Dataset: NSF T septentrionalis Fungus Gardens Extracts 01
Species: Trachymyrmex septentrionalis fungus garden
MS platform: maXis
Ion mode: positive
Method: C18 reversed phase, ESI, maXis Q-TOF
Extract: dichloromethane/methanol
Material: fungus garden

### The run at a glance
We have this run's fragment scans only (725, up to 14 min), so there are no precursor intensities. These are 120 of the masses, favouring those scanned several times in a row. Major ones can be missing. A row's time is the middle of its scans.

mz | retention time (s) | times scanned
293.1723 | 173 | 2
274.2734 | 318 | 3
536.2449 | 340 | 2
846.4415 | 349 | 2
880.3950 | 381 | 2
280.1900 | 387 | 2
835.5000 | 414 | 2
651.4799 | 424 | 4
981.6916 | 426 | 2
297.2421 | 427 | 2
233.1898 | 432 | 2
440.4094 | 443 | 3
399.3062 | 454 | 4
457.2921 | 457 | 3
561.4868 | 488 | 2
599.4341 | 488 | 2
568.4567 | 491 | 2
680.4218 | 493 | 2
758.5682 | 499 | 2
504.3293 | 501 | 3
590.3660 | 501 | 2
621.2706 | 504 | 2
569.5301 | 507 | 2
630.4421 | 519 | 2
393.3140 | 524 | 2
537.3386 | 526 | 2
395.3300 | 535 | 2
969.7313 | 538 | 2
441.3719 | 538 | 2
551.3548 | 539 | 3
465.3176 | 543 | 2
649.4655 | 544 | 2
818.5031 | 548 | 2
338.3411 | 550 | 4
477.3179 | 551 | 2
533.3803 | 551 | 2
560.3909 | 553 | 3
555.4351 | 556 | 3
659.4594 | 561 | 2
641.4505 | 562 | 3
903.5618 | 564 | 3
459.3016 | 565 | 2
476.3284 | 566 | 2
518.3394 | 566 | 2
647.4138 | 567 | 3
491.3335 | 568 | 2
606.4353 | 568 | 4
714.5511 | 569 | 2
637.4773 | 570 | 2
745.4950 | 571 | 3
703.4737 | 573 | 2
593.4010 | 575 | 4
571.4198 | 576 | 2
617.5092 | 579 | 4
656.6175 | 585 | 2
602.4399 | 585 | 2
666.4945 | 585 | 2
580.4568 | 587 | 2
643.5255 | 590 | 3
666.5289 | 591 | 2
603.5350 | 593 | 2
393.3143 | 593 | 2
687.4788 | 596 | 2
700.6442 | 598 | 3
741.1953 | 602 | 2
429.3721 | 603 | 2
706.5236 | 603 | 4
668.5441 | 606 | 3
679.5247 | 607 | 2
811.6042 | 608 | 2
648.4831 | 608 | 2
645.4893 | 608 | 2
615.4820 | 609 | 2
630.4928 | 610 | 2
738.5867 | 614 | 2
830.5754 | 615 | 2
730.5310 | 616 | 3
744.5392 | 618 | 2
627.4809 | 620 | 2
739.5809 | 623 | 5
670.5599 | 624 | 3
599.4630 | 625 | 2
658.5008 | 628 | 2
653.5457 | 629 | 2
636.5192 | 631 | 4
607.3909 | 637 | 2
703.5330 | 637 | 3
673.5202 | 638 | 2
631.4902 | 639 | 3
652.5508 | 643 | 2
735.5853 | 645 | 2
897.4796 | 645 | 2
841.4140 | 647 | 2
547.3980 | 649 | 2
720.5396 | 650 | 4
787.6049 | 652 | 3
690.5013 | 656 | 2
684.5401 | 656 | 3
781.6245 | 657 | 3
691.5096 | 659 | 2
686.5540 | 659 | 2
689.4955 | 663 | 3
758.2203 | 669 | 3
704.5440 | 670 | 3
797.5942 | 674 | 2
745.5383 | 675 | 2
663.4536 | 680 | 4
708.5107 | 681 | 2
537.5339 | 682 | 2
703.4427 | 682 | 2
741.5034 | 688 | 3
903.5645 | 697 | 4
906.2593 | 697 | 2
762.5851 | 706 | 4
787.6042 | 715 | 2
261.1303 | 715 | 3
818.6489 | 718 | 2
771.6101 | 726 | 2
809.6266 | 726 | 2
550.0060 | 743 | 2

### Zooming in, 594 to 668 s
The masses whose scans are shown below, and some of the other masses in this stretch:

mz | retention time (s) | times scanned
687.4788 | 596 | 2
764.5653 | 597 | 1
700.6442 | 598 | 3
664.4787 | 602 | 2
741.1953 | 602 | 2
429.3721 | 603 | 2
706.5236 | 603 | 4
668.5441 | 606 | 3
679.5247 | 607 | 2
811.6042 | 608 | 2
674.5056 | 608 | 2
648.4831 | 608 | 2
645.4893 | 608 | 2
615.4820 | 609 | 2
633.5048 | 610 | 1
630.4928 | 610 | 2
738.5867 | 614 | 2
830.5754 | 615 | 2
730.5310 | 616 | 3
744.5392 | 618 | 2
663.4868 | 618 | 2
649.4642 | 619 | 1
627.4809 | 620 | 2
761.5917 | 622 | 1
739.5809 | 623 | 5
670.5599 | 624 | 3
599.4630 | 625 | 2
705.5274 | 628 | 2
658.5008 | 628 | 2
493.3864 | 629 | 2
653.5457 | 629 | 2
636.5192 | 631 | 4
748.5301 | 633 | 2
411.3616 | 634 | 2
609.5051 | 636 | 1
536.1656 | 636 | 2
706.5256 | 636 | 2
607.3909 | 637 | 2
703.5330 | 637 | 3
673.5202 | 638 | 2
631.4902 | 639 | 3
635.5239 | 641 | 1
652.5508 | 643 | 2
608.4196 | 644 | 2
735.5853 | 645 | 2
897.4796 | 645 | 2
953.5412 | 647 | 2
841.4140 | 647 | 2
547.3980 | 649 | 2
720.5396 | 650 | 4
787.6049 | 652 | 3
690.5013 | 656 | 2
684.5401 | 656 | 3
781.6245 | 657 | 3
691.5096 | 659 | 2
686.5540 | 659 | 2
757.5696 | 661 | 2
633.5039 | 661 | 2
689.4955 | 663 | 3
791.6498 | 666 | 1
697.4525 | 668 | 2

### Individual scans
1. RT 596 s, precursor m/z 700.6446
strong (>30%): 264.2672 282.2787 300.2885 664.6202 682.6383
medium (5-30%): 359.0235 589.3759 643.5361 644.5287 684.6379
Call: Likely formula C42H85NO6 ([M+H]+, ion C42H86NO6+).

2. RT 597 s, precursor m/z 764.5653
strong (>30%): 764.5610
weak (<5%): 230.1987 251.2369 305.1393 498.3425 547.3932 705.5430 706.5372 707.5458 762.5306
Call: Ion formula probably C42H79NNaO9+. This ion alone may not settle the call.

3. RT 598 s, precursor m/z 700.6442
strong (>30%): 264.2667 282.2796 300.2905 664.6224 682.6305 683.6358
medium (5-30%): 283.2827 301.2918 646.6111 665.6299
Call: Likely formula C42H85NO6 ([M+H]+, ion C42H86NO6+).
Assigned peaks:
  282.2796 C18H36NO+
  300.2905 C18H38NO2+
  646.6111 C42H80NO3+ (loss of 3 H2O)
  664.6224 C42H82NO4+ (loss of 2 H2O)
  682.6305 C42H84NO5+ (loss of H2O)

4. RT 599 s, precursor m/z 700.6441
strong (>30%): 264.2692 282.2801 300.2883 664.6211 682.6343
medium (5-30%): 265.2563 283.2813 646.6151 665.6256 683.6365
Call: Likely formula C42H85NO6 ([M+H]+, ion C42H86NO6+).
Assigned peaks:
  264.2692 C18H34N+
  282.2801 C18H36NO+
  300.2883 C18H38NO2+
  646.6151 C42H80NO3+ (loss of 3 H2O)
  664.6211 C42H82NO4+ (loss of 2 H2O)
  682.6343 C42H84NO5+ (loss of H2O)

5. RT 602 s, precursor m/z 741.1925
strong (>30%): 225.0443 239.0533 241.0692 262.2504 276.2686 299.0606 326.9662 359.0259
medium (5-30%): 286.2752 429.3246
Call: Reads as siloxane background ion. A better scan would help confirm this.

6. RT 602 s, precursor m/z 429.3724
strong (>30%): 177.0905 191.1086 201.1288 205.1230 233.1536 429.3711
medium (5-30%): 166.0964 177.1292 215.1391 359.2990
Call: The ion is C29H49O2+.

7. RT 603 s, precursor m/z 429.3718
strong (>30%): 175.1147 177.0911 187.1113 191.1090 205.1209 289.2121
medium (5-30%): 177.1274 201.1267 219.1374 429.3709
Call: Ion formula probably C29H49O2+.

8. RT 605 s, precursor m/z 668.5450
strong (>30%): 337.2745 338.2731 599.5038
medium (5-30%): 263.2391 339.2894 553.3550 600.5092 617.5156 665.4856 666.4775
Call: Ion formula probably C39H74NO7+.
Assigned peaks:
  337.2745 C21H37O3+
  339.2894 C21H39O3+

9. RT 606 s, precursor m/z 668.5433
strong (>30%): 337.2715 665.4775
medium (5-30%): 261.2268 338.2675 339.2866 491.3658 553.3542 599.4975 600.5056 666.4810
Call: Ion formula probably C39H74NO7+. A better scan would help confirm this.

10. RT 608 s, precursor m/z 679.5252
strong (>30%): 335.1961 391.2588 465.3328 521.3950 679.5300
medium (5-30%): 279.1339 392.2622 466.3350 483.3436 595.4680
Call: Ranked ion formulas (unconfirmed): C39H71N2O7+ 0.29.

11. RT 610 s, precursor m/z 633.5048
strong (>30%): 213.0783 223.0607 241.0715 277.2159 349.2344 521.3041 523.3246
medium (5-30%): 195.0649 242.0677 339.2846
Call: Ion formula probably C39H69O6+. A better scan would help confirm this.

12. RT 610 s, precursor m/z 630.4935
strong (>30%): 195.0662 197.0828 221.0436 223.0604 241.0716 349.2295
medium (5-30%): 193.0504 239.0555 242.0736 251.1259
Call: Ion formula probably C35H68NO8+. A better scan would help confirm this.
Assigned peaks:
  197.0828 C13H11NO+•
  221.0436 C11H9O5+
  223.0604 C11H11O5+
  239.0555 C11H11O6+
  241.0716 C11H13O6+

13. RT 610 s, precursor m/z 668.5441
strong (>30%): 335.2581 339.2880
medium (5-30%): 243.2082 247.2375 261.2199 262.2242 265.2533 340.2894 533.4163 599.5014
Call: Ion formula probably C39H74NO7+.
Assigned peaks:
  261.2199 C18H29O+
  265.2533 C18H33O+
  335.2581 C21H35O3+
  339.2880 C21H39O3+

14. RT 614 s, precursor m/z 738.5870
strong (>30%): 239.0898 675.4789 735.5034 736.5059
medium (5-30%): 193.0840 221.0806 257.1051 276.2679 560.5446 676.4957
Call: The ion is C43H80NO8+. A better scan would help confirm this. Some main peaks are unassigned, so the spectrum may be mixed.

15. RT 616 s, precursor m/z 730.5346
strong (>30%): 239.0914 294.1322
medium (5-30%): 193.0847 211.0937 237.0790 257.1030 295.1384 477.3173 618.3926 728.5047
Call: Ion formula probably C40H77NO8P+.
Assigned peaks:
  237.0790 C15H11NO2+•
  239.0914 C12H15O5+
  294.1322 C15H20NO5+

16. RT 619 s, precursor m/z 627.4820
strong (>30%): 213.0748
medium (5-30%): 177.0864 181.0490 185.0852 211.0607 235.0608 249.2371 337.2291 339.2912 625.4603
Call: Ion formula probably C36H67O8+. This ion alone may not settle the call.
Assigned peaks:
  181.0490 C9H9O4+
  211.0607 C10H11O5+
  213.0748 C10H13O5+
  235.0608 C12H11O5+

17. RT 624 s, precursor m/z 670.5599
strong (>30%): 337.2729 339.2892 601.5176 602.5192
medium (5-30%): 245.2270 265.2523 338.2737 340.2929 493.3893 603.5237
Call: The ion is C39H76NO7+.

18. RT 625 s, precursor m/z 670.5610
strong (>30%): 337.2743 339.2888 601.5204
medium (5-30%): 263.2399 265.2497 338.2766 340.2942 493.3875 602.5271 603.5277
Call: Likely formula C39H72O7 ([M+NH4]+, ion C39H76NO7+).
Assigned peaks:
  337.2743 C21H37O3+
  339.2888 C21H39O3+

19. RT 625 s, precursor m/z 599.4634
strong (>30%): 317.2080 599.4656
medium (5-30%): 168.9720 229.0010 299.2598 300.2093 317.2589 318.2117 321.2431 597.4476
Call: Ion formula probably C36H64NaO5+.
Assigned peaks:
  300.2093 C20H28O2+•
  317.2080 C18H30NaO3+
  321.2431 C20H33O3+
  599.4656 precursor

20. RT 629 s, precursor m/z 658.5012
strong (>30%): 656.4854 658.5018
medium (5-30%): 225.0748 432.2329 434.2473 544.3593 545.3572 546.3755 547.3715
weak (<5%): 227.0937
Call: Ion formula probably C38H69NNaO6+. This ion alone may not settle the call.

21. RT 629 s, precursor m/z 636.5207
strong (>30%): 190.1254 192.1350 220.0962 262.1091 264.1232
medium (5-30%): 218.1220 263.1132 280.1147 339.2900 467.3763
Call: Ion formula probably C38H70NO6+. A better scan would help confirm this.

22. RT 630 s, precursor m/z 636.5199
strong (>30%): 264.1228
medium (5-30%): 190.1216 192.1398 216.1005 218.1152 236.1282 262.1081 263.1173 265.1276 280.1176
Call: Ion formula probably C38H70NO6+.
Assigned peaks:
  190.1216 C12H16NO+
  236.1282 C13H18NO3+
  262.1081 C14H16NO4+
  264.1228 C14H18NO4+
  280.1176 C14H18NO5+

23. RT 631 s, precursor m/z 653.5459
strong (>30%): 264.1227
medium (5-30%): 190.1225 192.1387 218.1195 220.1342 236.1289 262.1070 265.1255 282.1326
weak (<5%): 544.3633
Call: Ion formula probably C38H73N2O6+. This ion alone may not settle the call.
Assigned peaks:
  190.1225 C12H16NO+
  192.1387 C12H18NO+
  236.1289 C13H18NO3+
  262.1070 C14H16NO4+
  264.1227 C14H18NO4+
  282.1326 C14H20NO5+

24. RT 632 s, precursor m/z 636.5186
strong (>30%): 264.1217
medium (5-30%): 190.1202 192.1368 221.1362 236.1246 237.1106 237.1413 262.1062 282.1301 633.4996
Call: Ion formula probably C38H70NO6+. A better scan would help confirm this.
Assigned peaks:
  262.1062 C14H16NO4+
  264.1217 C14H18NO4+

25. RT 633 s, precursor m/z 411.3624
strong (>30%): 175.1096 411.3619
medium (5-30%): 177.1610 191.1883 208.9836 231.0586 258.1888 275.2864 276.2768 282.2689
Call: The ion is C29H47O+. A better scan would help confirm this.

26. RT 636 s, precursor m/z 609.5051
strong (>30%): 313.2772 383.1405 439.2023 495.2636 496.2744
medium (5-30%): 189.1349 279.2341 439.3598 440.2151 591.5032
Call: The ion is C37H69O6+. A better scan would help confirm this. Some main peaks are unassigned, so the spectrum may be mixed.

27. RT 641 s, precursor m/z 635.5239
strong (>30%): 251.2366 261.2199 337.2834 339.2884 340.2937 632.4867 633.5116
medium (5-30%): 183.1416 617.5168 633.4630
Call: The ion is C39H71O6+. Some main peaks are unassigned, so the spectrum may be mixed.

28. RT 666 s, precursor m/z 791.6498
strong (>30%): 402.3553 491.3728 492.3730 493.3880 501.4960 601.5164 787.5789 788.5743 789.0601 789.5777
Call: Ion formula probably C47H87N2O7+. This ion alone may not settle the call.

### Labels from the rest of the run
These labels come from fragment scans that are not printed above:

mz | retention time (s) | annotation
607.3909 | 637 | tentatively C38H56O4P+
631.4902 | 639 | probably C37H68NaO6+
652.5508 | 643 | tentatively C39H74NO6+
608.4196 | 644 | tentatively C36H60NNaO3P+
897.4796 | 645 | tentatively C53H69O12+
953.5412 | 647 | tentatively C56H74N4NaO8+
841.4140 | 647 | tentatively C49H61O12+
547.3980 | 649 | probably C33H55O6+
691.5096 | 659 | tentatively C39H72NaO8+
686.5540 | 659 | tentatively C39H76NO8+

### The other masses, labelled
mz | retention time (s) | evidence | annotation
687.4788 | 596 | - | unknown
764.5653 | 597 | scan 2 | tentatively C42H79NNaO9+
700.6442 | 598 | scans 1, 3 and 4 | probably C42H85NO6 [M+H]+
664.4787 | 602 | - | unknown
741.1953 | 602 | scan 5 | probably a siloxane background ion
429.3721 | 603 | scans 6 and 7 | probably C29H49O2+
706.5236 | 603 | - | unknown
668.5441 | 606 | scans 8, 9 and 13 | tentatively C39H74NO7+
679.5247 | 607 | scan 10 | unknown
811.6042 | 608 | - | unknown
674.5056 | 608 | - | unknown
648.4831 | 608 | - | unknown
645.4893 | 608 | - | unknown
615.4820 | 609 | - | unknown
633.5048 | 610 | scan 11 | tentatively C39H69O6+
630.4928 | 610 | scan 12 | tentatively C35H68NO8+
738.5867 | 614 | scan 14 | probably C43H80NO8+ (the spectrum may be mixed)
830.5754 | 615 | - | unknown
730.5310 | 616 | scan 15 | tentatively C40H77NO8P+
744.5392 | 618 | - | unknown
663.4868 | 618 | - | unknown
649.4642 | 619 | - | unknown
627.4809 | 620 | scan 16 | tentatively C36H67O8+
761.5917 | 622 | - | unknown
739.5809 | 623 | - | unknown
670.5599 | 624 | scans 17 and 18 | probably C39H72O7 [M+NH4]+
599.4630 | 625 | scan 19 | tentatively C36H64NaO5+
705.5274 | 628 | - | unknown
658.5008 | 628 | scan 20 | tentatively C38H69NNaO6+
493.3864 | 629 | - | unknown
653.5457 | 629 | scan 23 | tentatively C38H73N2O6+
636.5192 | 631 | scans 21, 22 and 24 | tentatively C38H70NO6+
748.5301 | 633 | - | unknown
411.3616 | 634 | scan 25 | probably C29H47O+
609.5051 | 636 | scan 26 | probably C37H69O6+ (the spectrum may be mixed)
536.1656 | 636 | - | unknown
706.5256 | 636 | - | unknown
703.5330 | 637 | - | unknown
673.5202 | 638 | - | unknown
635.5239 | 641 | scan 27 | probably C39H71O6+ (the spectrum may be mixed)
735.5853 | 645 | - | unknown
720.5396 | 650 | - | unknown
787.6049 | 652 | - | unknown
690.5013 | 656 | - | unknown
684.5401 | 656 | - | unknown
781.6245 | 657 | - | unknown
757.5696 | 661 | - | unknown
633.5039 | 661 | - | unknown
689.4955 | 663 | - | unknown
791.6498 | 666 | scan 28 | tentatively C47H87N2O7+
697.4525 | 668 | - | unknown